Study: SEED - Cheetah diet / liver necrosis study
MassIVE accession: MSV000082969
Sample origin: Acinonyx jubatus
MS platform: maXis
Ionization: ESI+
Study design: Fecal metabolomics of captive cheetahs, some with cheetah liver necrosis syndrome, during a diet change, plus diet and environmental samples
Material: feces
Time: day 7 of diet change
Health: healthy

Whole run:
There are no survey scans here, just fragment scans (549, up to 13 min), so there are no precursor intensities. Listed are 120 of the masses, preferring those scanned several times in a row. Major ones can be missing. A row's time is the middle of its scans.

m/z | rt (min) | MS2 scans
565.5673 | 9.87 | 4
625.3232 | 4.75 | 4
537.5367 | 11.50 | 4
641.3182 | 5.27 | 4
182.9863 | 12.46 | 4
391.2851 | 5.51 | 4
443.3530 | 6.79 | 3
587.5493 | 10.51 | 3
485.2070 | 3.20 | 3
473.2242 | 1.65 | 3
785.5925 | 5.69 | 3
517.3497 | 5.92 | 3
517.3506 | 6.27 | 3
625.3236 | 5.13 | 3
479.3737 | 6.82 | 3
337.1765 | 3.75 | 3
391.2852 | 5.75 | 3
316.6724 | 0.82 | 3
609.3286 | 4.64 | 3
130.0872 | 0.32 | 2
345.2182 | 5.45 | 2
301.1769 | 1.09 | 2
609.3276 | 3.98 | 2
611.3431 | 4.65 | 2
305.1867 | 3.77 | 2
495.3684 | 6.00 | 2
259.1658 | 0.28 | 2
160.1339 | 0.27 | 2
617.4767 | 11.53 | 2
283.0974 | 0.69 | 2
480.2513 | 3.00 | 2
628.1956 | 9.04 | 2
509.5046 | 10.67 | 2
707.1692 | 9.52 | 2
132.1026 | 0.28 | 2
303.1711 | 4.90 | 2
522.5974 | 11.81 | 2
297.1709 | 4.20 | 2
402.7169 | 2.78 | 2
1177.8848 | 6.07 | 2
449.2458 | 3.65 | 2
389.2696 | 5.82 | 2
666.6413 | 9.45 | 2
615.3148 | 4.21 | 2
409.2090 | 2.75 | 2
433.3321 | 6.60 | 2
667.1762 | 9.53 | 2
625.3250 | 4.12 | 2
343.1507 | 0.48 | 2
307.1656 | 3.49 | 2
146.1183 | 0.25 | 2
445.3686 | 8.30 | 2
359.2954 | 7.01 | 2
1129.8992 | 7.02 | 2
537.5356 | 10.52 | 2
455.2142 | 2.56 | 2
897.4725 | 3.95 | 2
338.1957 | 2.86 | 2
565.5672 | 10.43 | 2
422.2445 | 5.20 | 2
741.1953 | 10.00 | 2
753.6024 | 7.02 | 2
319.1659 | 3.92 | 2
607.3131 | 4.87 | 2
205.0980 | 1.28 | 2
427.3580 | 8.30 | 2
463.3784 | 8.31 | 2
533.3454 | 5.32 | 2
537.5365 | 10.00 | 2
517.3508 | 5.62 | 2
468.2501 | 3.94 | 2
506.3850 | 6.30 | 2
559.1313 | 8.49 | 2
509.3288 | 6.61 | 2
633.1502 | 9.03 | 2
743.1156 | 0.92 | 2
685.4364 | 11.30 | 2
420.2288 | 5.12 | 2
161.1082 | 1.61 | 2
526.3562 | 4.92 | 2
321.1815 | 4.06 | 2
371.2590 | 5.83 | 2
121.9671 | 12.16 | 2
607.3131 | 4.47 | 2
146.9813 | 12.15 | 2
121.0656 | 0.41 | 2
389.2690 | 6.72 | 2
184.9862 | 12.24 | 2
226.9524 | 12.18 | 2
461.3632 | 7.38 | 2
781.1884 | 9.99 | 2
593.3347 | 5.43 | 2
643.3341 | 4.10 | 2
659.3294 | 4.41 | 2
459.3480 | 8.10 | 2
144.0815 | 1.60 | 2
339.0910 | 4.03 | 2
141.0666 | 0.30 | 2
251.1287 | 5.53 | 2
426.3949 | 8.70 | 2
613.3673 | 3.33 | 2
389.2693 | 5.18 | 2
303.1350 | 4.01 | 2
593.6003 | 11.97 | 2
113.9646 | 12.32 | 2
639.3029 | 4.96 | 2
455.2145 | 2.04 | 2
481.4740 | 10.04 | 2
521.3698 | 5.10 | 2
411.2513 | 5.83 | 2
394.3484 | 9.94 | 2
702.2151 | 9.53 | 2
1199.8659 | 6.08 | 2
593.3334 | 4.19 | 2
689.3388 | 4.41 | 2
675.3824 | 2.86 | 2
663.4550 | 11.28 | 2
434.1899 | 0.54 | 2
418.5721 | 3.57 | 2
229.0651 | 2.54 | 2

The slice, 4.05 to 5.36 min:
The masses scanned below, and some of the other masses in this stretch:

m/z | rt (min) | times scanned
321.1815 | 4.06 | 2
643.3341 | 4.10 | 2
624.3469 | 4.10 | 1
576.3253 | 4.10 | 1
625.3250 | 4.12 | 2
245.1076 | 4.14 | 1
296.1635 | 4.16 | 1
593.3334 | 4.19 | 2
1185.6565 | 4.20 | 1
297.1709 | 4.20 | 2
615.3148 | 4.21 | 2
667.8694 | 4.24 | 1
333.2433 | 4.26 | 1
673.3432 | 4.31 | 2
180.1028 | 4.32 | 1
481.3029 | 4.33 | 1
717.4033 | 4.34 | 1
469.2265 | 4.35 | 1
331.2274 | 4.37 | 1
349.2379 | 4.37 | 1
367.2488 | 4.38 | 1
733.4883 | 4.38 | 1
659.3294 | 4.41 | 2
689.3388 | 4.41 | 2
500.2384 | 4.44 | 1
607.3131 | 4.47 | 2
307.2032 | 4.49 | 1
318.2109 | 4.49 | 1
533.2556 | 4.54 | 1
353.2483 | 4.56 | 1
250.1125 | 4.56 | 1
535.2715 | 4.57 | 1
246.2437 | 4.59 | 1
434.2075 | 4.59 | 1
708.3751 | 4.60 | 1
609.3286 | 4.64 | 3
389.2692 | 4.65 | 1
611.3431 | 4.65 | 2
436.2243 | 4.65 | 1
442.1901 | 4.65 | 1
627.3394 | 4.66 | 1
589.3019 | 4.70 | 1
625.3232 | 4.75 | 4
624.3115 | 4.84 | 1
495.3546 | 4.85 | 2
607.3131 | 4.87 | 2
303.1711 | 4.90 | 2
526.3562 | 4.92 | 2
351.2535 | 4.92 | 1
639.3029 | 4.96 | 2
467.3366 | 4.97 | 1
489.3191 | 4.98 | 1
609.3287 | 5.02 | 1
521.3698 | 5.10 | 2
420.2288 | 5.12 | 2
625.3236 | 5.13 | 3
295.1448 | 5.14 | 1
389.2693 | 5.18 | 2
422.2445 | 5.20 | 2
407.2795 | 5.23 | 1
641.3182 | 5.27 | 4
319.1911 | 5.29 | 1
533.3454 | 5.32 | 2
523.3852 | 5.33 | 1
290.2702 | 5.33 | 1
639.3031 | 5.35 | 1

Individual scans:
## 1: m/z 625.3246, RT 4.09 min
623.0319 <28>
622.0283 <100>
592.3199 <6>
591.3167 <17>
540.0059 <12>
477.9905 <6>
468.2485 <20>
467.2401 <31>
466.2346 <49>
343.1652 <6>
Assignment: Tentative composition C33H45N4O8+. This spectrum alone may not be enough to confirm it. Some main peaks are unassigned, so the spectrum may be mixed.

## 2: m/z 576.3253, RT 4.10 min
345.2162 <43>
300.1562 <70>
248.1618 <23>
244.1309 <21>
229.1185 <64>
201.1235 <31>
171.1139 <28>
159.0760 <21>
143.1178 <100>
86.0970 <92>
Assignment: Fragments with one fitting formula: 86.0970 C5H12N+. No confident formula. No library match.

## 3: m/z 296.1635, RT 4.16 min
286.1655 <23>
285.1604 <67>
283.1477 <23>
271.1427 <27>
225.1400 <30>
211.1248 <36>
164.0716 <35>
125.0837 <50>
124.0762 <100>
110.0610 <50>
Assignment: Fragments with one fitting formula: 110.0610 C6H8NO+. No confident formula. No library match.

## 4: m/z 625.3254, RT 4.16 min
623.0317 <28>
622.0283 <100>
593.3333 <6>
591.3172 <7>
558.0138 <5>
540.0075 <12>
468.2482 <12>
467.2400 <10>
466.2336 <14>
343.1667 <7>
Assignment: Tentative composition C31H46N4NaO8+. Another ion of the same compound would help confirm this. Some main peaks are unassigned, so the spectrum may be mixed.

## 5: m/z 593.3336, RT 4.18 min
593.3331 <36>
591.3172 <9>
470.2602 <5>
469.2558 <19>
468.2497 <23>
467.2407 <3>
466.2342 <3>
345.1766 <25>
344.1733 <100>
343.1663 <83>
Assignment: Likely formula C33H44N4O6 ([M+H]+, ion C33H45N4O6+). Confidence 0.88. Class: Tetrapyrroles and derivatives.
Chance of each structure for C33H44N4O6 [M+H]+: 0.12 CCC1=C(C)C(=O)NC1CC1=NC(=Cc2[nH]c(CC3NC(=O)C(CC)C3C)c(C)c2CCC(=O)O)C(CCC(=O)O)=C1C (in silico) | 0.04 CCC=C(C)C(Cc1[nH]c(C=C2N=C(CC3NC(=O)C(C)=C3CC)C(C)=C2CCC(=O)O)c(CCC(=O)O)c1C)NC=O | 0.84 other
Peak formulas, by exact mass: 593.3331 = C33H45N4O6+ (precursor) | 468.2497 = C26H34N3O5+ | 344.1733 = C19H24N2O4+• | 343.1663 = C19H23N2O4+

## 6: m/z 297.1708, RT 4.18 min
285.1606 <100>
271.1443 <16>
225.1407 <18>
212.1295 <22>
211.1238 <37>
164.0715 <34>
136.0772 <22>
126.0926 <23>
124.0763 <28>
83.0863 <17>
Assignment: Fragments with one fitting formula: 136.0772 C8H10NO+, 126.0926 C7H12NO+, 83.0863 C6H11+. No confident formula. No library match.

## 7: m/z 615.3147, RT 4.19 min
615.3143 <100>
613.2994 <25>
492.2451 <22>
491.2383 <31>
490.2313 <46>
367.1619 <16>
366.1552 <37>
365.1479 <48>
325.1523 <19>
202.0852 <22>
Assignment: Appears at about the same time as scan 5, and the two masses fit one molecule, C33H44N4O6, as [M+H]+ there and [M+Na]+ here. From this scan alone: Candidate ion formulas, none certain: C29H47N2O12+ 0.20. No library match.

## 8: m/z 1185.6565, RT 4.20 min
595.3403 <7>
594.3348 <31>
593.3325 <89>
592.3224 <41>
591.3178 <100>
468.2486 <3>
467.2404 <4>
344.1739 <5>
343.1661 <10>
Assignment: Elutes with scan 5, and the two masses fit one molecule, C33H44N4O6, as [M+H]+ there and [2M+H]+ here. So this ion is probably C66H89N8O12+.

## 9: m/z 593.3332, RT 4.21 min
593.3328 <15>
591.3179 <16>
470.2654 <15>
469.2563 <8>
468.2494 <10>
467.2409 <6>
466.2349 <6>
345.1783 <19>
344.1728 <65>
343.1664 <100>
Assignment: Likely formula C33H44N4O6 ([M+H]+, ion C33H45N4O6+). Confidence 0.88. Class: Tetrapyrroles and derivatives.
Chance of each structure for C33H44N4O6 [M+H]+: 0.12 CCC1=C(C)C(=O)NC1CC1=NC(=Cc2[nH]c(CC3NC(=O)C(CC)C3C)c(C)c2CCC(=O)O)C(CCC(=O)O)=C1C (in silico) | 0.04 CCC=C(C)C(Cc1[nH]c(C=C2N=C(CC3NC(=O)C(C)=C3CC)C(C)=C2CCC(=O)O)c(CCC(=O)O)c1C)NC=O | 0.84 other
Peak formulas, by exact mass: 593.3328 = C33H45N4O6+ (precursor) | 470.2654 = C26H36N3O5+ | 468.2494 = C26H34N3O5+ | 466.2349 = C26H32N3O5+ | 344.1728 = C14H24N4O6+• | 343.1664 = C19H23N2O4+

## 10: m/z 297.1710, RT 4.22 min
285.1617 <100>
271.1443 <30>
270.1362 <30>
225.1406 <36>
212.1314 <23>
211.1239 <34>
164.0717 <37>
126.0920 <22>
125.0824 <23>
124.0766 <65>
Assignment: Fragments with one fitting formula: 124.0766 C7H10NO+. No confident formula. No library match.

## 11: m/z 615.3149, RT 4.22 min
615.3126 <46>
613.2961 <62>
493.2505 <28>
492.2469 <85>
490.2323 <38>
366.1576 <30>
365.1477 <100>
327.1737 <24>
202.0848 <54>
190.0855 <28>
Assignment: Elutes with scan 5, and together they fit one molecule, C33H44N4O6, as [M+H]+ there and [M+Na]+ here. Tentatively Urobilinogen, CCC1=C(C)C(Cc2[nH]c(Cc3[nH]c(CC4NC(=O)C(C)=C4CC)c(C)c3CCC(=O)O)c(CCC(=O)O)c2C)NC1=O (C33H44N4O6, [M+Na]+). Confidence 0.59. Class: Tetrapyrroles and derivatives.
Chance of each structure for C33H44N4O6 [M+Na]+: 0.59 Urobilinogen, CCC1=C(C)C(Cc2[nH]c(Cc3[nH]c(CC4NC(=O)C(C)=C4CC)c(C)c3CCC(=O)O)c(CCC(=O)O)c2C)NC1=O | 0.05 CCC1=C(C)C(Cc2[nH]c(Cc3[nH]c(CC4NC(=O)C(CC)=C4C)c(C)c3CCC(=O)O)c(CCC(=O)O)c2C)NC1=O | 0.36 other
Peak formulas, by exact mass: 615.3126 = C33H44N4NaO6+ (precursor) | 492.2469 = C26H35N3NaO5+ | 490.2323 = C26H33N3NaO5+ | 202.0848 = C10H13NNaO2+ | 190.0855 = C9H13NNaO2+

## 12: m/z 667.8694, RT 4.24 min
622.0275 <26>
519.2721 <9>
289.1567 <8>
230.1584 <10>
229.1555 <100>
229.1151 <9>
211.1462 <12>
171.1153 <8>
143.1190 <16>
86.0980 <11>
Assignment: Fragments with one fitting formula: 143.1190 C7H15N2O+. No confident formula. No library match.

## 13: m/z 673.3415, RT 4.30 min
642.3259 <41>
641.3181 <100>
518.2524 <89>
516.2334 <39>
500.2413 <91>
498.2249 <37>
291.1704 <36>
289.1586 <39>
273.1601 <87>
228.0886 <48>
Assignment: Losses from the precursor: CH4O to 641.3181. No confident formula. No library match.

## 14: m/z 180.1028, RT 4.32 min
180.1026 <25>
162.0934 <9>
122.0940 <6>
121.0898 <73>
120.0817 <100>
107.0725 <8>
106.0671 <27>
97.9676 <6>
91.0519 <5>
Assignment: Likely formula C10H13NO2 ([M+H]+, ion C10H14NO2+). Confidence 0.80. Class: Pyridines and derivatives.
Peak formulas, by exact mass: 180.1026 = C10H14NO2+ (precursor) | 121.0898 = C8H11N+• | 120.0817 = C8H10N+ (loss of C2H4O2)

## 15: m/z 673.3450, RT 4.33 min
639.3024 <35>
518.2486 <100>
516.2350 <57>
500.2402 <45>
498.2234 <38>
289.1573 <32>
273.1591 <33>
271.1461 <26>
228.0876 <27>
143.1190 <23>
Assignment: Fragments with one fitting formula: 143.1190 C7H15N2O+. No confident formula. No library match.

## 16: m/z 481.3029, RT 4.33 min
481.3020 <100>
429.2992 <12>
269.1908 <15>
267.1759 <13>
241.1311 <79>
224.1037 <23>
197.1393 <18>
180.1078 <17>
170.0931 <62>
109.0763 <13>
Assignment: Likely formula C24H40N4O6 ([M+H]+, ion C24H41N4O6+). Confidence 0.92. Class: Peptidomimetics. This scan alone may not settle the call.
Chance of each structure for C24H40N4O6 [M+H]+: 0.22 Cn1cncc1CC(NC(=O)CCNC(=O)CCCCCCCCCCCCC(=O)O)C(=O)O (in silico) | 0.78 other
Peak formulas, by exact mass: 481.3020 = C24H41N4O6+ (precursor) | 269.1908 = C19H25O+ | 241.1311 = C10H17N4O3+ | 224.1037 = C10H14N3O3+ | 170.0931 = C7H12N3O2+ | 109.0763 = C6H9N2+

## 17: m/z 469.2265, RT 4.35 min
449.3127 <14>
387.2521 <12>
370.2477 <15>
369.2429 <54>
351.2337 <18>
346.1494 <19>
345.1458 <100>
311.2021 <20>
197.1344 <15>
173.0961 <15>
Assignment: Tentative composition C24H37O7S+. This scan alone may not settle the call. Some main peaks are unassigned, so the spectrum may be mixed.

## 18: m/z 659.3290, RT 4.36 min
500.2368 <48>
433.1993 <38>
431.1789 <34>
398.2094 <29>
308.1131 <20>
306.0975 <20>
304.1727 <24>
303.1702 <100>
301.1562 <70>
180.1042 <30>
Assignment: Tentative composition C32H52NO11S+. The selected precursor is its M+1 isotope peak. Confidence 0.78.

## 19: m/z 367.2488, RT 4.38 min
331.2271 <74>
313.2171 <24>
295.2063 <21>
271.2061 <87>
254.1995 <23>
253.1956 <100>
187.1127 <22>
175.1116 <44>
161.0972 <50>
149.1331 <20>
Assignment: Tentatively Cortolone, CC12CCC(O)CC1CCC1C2C(=O)CC2(C)C1CCC2(O)C(O)CO (C21H34O5, [M+H]+). Confidence 0.56. Class: Steroids and steroid derivatives.
Chance of each structure for C21H34O5 [M+H]+: 0.56 Cortolone, CC12CCC(O)CC1CCC1C2C(=O)CC2(C)C1CCC2(O)C(O)CO | 0.44 other
Peak formulas, by exact mass: 331.2271 = C21H31O3+ (loss of 2 H2O) | 313.2171 = C21H29O2+ (loss of 3 H2O) | 295.2063 = C21H27O+ | 271.2061 = C19H27O+ | 253.1956 = C19H25+ | 187.1127 = C13H15O+ | 161.0972 = C11H13O+ | 149.1331 = C11H17+

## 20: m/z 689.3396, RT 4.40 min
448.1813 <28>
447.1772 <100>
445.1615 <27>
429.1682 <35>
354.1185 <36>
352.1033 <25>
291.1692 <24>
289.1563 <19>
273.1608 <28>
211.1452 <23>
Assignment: No confident formula. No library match.

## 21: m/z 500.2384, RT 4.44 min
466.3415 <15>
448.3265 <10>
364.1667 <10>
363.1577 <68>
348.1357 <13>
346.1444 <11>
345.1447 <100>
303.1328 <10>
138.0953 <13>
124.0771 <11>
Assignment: Tentative composition C26H34N3O7+. Confidence 0.78.
Peak formulas, by exact mass: 364.1667 = C21H22N3O3+ | 363.1577 = C18H23N2O6+ | 348.1357 = C22H20O4+• | 346.1444 = C19H22O6+• | 345.1447 = C18H21N2O5+ | 124.0771 = C7H10NO+

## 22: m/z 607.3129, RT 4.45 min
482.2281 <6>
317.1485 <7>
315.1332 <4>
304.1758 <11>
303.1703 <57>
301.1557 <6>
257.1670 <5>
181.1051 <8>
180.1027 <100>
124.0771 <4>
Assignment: Likely formula C33H42N4O7 ([M+H]+, ion C33H43N4O7+). Confidence 0.88. Class: Tetrapyrroles and derivatives.
Peak formulas, by exact mass: 303.1703 = C17H23N2O3+ | 301.1557 = C17H21N2O3+ | 257.1670 = C16H21N2O+ | 180.1027 = C10H14NO2+ | 124.0771 = C7H10NO+

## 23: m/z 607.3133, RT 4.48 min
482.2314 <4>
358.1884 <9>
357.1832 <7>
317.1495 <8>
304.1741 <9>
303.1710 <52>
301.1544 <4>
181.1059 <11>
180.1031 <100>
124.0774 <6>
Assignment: Likely formula C33H42N4O7 ([M+H]+, ion C33H43N4O7+). Confidence 0.88. Class: Tetrapyrroles and derivatives.
Peak formulas, by exact mass: 482.2314 = C26H32N3O6+ | 358.1884 = C17H28NO7+ | 357.1832 = C20H25N2O4+ | 317.1495 = C17H21N2O4+ | 303.1710 = C17H23N2O3+ | 180.1031 = C10H14NO2+

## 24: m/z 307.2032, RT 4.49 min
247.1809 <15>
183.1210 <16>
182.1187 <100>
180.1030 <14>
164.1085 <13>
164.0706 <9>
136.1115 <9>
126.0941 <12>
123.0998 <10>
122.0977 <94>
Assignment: Fragments with one fitting formula: 164.1085 C10H14NO+, 122.0977 C8H12N+. Candidate ion formulas, none certain: C17H27N2O3+ 0.28. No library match.

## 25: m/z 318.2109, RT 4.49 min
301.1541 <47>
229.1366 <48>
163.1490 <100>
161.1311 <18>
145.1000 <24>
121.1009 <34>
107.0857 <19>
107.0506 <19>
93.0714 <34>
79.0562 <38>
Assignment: Fragments with one fitting formula: 107.0857 C8H11+, 107.0506 C7H7O+. No confident formula. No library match.

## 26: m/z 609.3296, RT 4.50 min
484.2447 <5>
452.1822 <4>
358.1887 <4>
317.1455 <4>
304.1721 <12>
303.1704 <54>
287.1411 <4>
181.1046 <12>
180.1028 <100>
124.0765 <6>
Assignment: Likely formula C33H44N4O7 ([M+H]+, ion C33H45N4O7+). Confidence 0.86. Class: Tetrapyrroles and derivatives.
Peak formulas, by exact mass: 484.2447 = C26H34N3O6+ | 303.1704 = C17H23N2O3+ | 180.1028 = C10H14NO2+ | 124.0765 = C7H10NO+

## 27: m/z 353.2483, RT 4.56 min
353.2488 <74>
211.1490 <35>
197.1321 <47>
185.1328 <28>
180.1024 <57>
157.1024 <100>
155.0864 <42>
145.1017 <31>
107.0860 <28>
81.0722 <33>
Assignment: Likely formula C24H36O4 ([M+H-2H2O]+, ion C24H33O2+). Confidence 0.88. Class: Steroids and steroid derivatives.
Peak formulas, by exact mass: 353.2488 = C24H33O2+ (precursor) | 211.1490 = C16H19+ | 185.1328 = C14H17+ | 157.1024 = C12H13+ | 155.0864 = C12H11+ | 145.1017 = C11H13+ | 107.0860 = C8H11+

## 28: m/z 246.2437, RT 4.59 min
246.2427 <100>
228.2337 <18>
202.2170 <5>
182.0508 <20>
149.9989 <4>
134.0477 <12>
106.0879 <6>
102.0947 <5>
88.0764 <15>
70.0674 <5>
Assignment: Ion formula C14H32NO2+; adduct and structure open. This scan alone may not settle the call.

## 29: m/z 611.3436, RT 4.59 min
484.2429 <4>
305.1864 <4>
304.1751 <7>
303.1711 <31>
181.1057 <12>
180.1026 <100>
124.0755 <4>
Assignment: Likely formula C33H46N4O7 ([M+H]+, ion C33H47N4O7+). Confidence 0.85. Class: Tetrapyrroles and derivatives.
Peak formulas, by exact mass: 305.1864 = C17H25N2O3+ | 303.1711 = C17H23N2O3+ | 180.1026 = C10H14NO2+ | 124.0755 = C7H10NO+

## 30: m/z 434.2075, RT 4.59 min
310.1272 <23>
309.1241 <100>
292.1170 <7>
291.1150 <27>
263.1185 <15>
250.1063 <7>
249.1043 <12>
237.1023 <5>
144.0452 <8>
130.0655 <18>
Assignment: Likely formula C25H27N3O4 ([M+H]+, ion C25H28N3O4+). This scan alone may not settle the call. Confidence 0.73.
Peak formulas, by exact mass: 309.1241 = C18H17N2O3+ | 291.1150 = C18H15N2O2+ | 263.1185 = C17H15N2O+ | 249.1043 = C16H13N2O+ | 237.1023 = C15H13N2O+ | 144.0452 = C9H6NO+ | 130.0655 = C9H8N+

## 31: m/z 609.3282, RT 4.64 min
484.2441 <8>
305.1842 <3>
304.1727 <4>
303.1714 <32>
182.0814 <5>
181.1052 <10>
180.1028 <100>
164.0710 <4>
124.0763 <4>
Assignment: Likely formula C33H44N4O7 ([M+H]+, ion C33H45N4O7+). Confidence 0.87. Class: Tetrapyrroles and derivatives.
Peak formulas, by exact mass: 484.2441 = C26H34N3O6+ | 303.1714 = C17H23N2O3+ | 182.0814 = C9H12NO3+ | 180.1028 = C10H14NO2+

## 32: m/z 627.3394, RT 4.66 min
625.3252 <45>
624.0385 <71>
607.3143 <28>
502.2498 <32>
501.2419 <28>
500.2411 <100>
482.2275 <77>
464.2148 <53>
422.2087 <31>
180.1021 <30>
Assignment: Tentative composition C33H47N4O8+. Another ion of the same compound would help confirm this. Confidence 0.78.
Peak formulas, by exact mass: 502.2498 = C30H34N2O5+• | 500.2411 = C26H34N3O7+ | 422.2087 = C24H28N3O4+ | 180.1021 = C10H14NO2+

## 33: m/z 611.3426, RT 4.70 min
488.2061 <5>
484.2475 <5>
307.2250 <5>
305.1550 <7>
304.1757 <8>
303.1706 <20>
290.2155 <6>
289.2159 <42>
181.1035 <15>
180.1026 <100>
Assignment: Likely formula C33H46N4O7 ([M+H]+, ion C33H47N4O7+). This scan alone may not settle the call. Confidence 0.73.
Peak formulas, by exact mass: 484.2475 = C26H34N3O6+ | 307.2250 = C14H31N2O5+ | 305.1550 = C21H21O2+ | 303.1706 = C17H23N2O3+ | 289.2159 = C17H27N3O+• | 180.1026 = C10H14NO2+

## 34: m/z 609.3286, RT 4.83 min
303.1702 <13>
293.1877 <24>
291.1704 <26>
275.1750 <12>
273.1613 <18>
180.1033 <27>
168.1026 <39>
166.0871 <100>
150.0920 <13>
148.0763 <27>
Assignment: Likely formula C33H44N4O7 ([M+H]+, ion C33H45N4O7+). Confidence 0.86. Class: Tetrapyrroles and derivatives.
Chance of each structure for C33H44N4O7 [M+H]+: 0.10 CCC1=C(C)C(Cc2[nH]c(Cc3[nH]c(CC4NC(=O)C(C)=C4CCO)c(C)c3CCC(=O)O)c(CCC(=O)O)c2C)NC1=O | 0.90 other
Peak formulas, by exact mass: 293.1877 = C16H25N2O3+ | 291.1704 = C16H23N2O3+ | 273.1613 = C16H21N2O2+ | 180.1033 = C10H14NO2+ | 168.1026 = C9H14NO2+ | 166.0871 = C9H12NO2+ | 150.0920 = C9H12NO+ | 148.0763 = C9H10NO+

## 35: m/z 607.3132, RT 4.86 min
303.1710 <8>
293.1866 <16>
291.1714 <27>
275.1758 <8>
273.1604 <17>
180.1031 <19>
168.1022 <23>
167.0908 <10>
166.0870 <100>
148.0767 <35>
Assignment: Likely formula C33H42N4O7 ([M+H]+, ion C33H43N4O7+). Confidence 0.71. Class: Tetrapyrroles and derivatives.
Peak formulas, by exact mass: 303.1710 = C17H23N2O3+ | 293.1866 = C16H25N2O3+ | 291.1714 = C16H23N2O3+ | 275.1758 = C16H23N2O2+ | 273.1604 = C16H21N2O2+ | 180.1031 = C10H14NO2+ | 168.1022 = C9H14NO2+ | 166.0870 = C9H12NO2+ | 148.0767 = C9H10NO+

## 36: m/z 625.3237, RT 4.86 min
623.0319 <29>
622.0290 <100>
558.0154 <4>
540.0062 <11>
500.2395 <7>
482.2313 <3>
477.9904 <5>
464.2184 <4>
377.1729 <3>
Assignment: Tentative composition C33H45N4O8+. Another ion of the same compound would help confirm this. Some main peaks are unassigned, so the spectrum may be mixed.

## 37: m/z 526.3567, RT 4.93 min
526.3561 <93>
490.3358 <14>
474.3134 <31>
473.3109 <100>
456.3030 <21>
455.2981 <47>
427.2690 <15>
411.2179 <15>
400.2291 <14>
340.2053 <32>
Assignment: Losses from the precursor: 2 H2O to 490.3358. No confident formula. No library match.

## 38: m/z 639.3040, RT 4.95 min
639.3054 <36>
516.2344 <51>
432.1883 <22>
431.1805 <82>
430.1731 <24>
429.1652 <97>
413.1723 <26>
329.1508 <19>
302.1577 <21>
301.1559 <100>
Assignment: No confident formula. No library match.

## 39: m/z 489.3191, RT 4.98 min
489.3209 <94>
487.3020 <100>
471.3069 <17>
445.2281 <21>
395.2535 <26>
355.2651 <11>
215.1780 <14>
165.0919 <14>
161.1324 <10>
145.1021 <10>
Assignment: Ion formula C27H46NaO6+; adduct and structure open. Another ion of the same compound would help confirm this.

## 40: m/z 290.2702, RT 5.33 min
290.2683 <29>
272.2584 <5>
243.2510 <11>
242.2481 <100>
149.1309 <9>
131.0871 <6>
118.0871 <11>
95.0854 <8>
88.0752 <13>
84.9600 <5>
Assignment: Likely formula C16H35NO3 ([M+H]+, ion C16H36NO3+). Confidence 0.80. Class: Organonitrogen compounds.
Chance of each structure for C16H35NO3 [M+H]+: 0.46 N,N-bis(2-hydroxyethyl)dodecan-1-amine oxide, CCCCCCCCCCCC[N+]([O-])(CCO)CCO | 0.54 other
Peak formulas, by exact mass: 290.2683 = C16H36NO3+ (precursor) | 272.2584 = C16H34NO2+ (loss of H2O) | 242.2481 = C15H32NO+ (loss of CH4O2) | 118.0871 = C5H12NO2+ | 95.0854 = C7H11+ | 88.0752 = C4H10NO+

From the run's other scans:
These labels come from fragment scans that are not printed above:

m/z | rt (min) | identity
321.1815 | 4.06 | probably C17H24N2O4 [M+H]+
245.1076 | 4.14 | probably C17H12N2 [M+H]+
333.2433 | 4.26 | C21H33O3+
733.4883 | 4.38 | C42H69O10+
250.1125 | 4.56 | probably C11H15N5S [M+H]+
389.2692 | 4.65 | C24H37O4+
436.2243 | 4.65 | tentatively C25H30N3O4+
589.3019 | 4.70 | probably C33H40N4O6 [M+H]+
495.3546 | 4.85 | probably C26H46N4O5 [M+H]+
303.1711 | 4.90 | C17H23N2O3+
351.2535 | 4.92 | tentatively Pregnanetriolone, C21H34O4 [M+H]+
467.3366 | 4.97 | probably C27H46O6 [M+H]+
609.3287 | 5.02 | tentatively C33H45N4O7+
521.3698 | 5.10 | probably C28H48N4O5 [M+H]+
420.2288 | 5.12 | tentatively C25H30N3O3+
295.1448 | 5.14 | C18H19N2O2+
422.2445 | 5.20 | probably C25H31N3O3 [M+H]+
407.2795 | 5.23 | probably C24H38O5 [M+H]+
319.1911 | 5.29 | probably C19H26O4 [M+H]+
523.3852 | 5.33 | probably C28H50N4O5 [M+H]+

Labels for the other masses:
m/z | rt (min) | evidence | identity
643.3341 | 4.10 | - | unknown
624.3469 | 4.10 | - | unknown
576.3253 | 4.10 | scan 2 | unknown
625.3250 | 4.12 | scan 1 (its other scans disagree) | tentatively C33H45N4O8+ (the spectrum may be mixed)
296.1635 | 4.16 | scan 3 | unknown
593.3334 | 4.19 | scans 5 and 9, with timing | probably [M+H]+ of the molecule that gives 615.3148 (tentatively Urobilinogen)
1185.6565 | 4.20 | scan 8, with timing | probably [2M+H]+ of the molecule that gives 615.3148 (tentatively Urobilinogen)
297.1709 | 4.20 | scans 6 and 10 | unknown
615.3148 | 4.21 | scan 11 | tentatively Urobilinogen, C33H44N4O6 [M+Na]+
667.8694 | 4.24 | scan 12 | unknown
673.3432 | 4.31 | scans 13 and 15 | unknown
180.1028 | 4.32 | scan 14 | probably C10H13NO2 [M+H]+
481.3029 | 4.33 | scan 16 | probably C24H40N4O6 [M+H]+
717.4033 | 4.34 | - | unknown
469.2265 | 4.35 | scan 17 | tentatively C24H37O7S+ (the spectrum may be mixed)
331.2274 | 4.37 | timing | probably [M+H-2H2O]+ of the molecule that gives 367.2488 (tentatively Cortolone)
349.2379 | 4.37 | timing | probably [M+H-H2O]+ of the molecule that gives 367.2488 (tentatively Cortolone)
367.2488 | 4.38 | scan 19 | tentatively Cortolone, C21H34O5 [M+H]+
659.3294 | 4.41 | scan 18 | perhaps an isotope peak of C32H52NO11S+
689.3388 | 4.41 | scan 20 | unknown
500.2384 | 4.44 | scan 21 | tentatively C26H34N3O7+
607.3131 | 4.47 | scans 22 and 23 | probably C33H42N4O7 [M+H]+
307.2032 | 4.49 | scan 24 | unknown
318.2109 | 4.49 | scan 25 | unknown
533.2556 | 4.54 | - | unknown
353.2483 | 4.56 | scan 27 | probably C24H36O4 [M+H-2H2O]+
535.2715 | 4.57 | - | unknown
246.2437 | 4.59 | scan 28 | probably C14H32NO2+
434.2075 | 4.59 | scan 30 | probably C25H27N3O4 [M+H]+
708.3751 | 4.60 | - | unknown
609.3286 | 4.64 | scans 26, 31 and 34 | probably C33H44N4O7 [M+H]+
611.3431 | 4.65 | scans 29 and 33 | probably C33H46N4O7 [M+H]+
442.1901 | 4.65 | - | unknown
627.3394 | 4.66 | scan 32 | tentatively C33H47N4O8+
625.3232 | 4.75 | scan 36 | tentatively C33H45N4O8+ (the spectrum may be mixed)
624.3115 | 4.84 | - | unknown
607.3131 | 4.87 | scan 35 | probably C33H42N4O7 [M+H]+
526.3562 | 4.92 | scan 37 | unknown
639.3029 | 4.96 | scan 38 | unknown
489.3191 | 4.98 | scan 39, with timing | probably [M+Na]+ of the molecule that gives 467.3366 (C27H46O6)
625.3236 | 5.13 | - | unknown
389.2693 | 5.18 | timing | probably [M+H-H2O]+ of the molecule that gives 407.2795 (C24H38O5)
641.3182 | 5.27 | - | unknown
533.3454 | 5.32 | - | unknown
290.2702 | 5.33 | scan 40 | probably C16H35NO3 [M+H]+
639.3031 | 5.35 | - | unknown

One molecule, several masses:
- At 4.21 min, 3 masses probably come from one molecule, tentatively Urobilinogen (C33H44N4O6): 615.3148 [M+Na]+, 593.3334 [M+H]+ and 1185.6565 [2M+H]+.
- At 4.38 min, 3 masses probably come from one molecule, tentatively Cortolone (C21H34O5): 367.2488 [M+H]+, 349.2379 [M+H-H2O]+ and 331.2274 [M+H-2H2O]+.
- At 4.97 min, 2 masses probably come from one molecule, C27H46O6: 467.3366 [M+H]+ and 489.3191 [M+Na]+.
- At 5.23 min, 2 masses probably come from one molecule, C24H38O5: 407.2795 [M+H]+ and 389.2693 [M+H-H2O]+.